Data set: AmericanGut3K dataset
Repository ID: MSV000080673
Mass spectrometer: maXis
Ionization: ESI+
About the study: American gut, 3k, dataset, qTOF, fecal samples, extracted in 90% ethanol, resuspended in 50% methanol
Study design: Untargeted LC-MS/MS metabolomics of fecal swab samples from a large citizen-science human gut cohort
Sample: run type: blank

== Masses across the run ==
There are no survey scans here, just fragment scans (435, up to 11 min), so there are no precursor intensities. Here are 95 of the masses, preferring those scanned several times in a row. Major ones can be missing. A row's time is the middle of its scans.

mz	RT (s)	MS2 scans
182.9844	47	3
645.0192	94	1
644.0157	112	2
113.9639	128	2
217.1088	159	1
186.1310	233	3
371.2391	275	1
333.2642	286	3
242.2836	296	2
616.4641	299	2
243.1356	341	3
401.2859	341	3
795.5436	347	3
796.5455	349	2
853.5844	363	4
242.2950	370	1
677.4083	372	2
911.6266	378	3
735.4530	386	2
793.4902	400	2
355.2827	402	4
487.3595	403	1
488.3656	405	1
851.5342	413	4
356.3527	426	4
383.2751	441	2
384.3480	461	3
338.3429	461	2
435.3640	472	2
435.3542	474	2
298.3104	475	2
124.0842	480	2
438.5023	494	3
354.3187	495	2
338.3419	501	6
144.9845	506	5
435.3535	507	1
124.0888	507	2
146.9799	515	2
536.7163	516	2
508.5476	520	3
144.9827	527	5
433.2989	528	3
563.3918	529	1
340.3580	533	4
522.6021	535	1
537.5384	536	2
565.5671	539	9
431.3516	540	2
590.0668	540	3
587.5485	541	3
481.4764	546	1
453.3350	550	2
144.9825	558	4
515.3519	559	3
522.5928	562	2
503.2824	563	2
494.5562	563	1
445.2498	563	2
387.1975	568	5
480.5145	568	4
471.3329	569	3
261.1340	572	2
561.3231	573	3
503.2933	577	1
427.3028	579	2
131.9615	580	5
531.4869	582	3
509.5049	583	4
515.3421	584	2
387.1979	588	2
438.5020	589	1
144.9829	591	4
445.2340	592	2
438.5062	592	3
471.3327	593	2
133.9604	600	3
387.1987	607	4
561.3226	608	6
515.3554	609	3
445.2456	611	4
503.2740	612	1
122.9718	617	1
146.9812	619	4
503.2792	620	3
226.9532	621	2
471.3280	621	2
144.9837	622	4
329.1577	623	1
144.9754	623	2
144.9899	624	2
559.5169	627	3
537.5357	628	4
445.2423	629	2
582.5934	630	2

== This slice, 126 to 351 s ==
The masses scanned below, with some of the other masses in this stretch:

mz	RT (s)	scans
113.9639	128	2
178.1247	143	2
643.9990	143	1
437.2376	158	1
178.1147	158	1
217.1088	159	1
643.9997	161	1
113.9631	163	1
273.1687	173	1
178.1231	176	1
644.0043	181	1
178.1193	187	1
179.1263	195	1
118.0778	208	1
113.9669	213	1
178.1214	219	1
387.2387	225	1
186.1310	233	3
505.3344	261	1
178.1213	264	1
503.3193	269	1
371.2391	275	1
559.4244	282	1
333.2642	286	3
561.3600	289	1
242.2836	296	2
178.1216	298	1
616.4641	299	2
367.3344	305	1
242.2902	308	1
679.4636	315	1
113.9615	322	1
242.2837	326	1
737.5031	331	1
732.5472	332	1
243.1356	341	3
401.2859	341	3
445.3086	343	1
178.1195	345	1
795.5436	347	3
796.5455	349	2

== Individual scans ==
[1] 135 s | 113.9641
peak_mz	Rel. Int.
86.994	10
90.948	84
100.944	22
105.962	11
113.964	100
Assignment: Probably not a sample metabolite as such: iron adduct ion, FeC2H4NO+. This scan alone may not settle the call.

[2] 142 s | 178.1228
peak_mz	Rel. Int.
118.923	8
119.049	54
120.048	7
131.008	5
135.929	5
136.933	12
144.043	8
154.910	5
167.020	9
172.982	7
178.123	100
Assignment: Ion formula probably C11H16NO+.

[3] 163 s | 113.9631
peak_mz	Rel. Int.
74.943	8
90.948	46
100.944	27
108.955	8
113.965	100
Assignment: Probably not a sample metabolite as such: iron adduct ion, FeC2H4NO+. This scan alone may not settle the call.

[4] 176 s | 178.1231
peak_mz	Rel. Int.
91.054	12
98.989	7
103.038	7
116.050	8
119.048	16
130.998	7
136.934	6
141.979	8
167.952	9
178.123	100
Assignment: Ion C11H16NO+, likely [M+H]+ of C11H15NO; structure open.

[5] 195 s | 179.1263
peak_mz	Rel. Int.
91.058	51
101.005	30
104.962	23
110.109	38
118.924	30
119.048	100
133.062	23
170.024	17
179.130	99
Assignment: Ion formula probably C11H16NO+. The selected precursor is its M+1 isotope peak.

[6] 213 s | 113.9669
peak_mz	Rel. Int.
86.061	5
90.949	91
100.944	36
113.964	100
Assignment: Likely inorganic or metal-containing ion.

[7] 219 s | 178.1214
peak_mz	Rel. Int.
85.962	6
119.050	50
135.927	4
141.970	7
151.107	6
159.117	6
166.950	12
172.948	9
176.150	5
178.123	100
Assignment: Ion formula probably C11H16NO+. This scan alone may not settle the call.
Candidates for C11H16NO [M]+, with the chance of each:
  0.18 (2-formylphenyl)methyl-trimethylazanium, C[N+](C)(C)Cc1ccccc1C=O
  0.04 [(E)-2-(4-hydroxyphenyl)ethenyl]-trimethylazanium, C[N+](C)(C)C=Cc1ccc(O)cc1
  0.04 trimethyl(phenacyl)azanium, C[N+](C)(C)CC(=O)c1ccccc1
  0.03 trimethyl-(4-methylbenzoyl)azanium, Cc1ccc(C(=O)[N+](C)(C)C)cc1
  0.71 something else
Annotated peaks:
  119.050 C8H7O+ loss of C3H9N
  178.123 C11H16NO+ (precursor)

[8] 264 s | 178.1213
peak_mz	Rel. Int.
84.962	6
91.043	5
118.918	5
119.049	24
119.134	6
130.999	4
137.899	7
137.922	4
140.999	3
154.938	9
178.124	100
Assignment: Ion formula probably C11H16NO+. This scan alone may not settle the call.

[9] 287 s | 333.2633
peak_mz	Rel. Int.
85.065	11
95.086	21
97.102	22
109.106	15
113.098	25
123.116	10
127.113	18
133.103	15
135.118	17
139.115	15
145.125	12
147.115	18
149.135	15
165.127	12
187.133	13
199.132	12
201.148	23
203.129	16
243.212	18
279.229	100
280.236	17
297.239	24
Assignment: Ion formula probably C18H37O5+. This scan alone may not settle the call.

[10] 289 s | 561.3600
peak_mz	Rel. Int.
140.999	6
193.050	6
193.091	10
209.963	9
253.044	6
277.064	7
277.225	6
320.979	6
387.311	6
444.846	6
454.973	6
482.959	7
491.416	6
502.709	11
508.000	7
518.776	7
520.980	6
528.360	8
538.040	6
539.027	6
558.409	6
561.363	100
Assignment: Ion formula probably C27H54NaO10+. Another ion of the same compound would help confirm this.

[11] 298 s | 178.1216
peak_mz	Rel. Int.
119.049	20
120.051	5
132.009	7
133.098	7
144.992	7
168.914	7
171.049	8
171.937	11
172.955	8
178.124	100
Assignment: Ion formula C11H16NO+; adduct and structure open. This scan alone may not settle the call.

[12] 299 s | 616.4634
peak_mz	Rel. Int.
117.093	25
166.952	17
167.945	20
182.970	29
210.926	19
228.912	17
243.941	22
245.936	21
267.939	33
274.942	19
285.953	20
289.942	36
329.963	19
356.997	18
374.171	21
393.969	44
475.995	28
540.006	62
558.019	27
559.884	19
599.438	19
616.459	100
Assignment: Ion formula probably C30H66NO11+. This scan alone may not settle the call. Some main peaks are unassigned, so the spectrum may be mixed.

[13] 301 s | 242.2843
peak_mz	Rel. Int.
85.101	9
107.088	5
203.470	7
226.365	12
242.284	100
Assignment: Ion formula probably C16H36N+. This scan alone may not settle the call.

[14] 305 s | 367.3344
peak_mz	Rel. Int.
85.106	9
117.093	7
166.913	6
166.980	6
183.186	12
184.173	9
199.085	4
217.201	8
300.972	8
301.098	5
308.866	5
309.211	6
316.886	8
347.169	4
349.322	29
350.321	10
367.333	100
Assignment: Ion formula probably C22H43N2O2+. This scan alone may not settle the call.

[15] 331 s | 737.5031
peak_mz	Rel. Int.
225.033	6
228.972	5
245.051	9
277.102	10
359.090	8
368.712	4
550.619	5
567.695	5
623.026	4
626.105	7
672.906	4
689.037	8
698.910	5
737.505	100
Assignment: Ion formula probably C36H74NaO13+. Another ion of the same compound would help confirm this.

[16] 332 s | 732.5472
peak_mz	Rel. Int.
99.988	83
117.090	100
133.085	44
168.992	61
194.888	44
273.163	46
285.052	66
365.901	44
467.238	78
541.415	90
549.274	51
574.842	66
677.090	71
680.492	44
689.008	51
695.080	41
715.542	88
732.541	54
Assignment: Ion formula probably C36H78NO13+. This scan alone may not settle the call.

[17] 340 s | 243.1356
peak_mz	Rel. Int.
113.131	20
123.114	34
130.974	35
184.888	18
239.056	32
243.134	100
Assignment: Ion formula probably C14H20NaO2+.

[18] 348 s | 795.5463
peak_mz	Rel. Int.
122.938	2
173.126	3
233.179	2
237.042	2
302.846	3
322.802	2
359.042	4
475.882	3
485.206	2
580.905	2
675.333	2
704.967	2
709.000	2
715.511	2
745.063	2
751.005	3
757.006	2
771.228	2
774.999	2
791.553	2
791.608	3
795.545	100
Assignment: Ion formula probably C39H80NaO14+. Another ion of the same compound would help confirm this.

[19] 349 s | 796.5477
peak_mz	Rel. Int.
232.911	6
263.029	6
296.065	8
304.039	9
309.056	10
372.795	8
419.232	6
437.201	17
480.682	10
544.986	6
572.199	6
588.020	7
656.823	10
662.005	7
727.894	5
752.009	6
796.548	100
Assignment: Ion formula probably C42H80NNaO9P+. Another ion of the same compound would help confirm this.

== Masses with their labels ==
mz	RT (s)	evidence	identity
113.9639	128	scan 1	probably an iron adduct ion
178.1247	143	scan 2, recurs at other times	tentatively C11H16NO+ (perhaps background, or a peak's tail)
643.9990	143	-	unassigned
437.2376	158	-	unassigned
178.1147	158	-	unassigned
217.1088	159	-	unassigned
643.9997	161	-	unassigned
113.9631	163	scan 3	probably an iron adduct ion
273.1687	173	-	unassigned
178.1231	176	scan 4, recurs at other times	probably C11H15NO [M+H]+ (perhaps background, or a peak's tail)
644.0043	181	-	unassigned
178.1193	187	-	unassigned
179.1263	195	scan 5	perhaps an isotope peak of C11H16NO+
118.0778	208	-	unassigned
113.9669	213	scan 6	probably an inorganic or metal-containing ion
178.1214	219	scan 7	tentatively C11H16NO+
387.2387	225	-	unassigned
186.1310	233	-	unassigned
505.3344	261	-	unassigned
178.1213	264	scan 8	tentatively C11H16NO+
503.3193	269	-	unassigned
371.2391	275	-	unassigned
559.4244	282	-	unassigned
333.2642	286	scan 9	tentatively C18H37O5+
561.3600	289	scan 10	tentatively C27H54NaO10+
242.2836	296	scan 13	tentatively C16H36N+
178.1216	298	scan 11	probably C11H16NO+
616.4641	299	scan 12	tentatively C30H66NO11+ (the spectrum may be mixed)
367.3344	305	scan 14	tentatively C22H43N2O2+
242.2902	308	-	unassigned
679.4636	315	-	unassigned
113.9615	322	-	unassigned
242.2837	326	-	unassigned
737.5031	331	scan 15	tentatively C36H74NaO13+
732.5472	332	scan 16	tentatively C36H78NO13+
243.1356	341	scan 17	tentatively C14H20NaO2+
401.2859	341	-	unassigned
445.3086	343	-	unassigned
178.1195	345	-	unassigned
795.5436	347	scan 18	tentatively C39H80NaO14+
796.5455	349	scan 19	tentatively C42H80NNaO9P+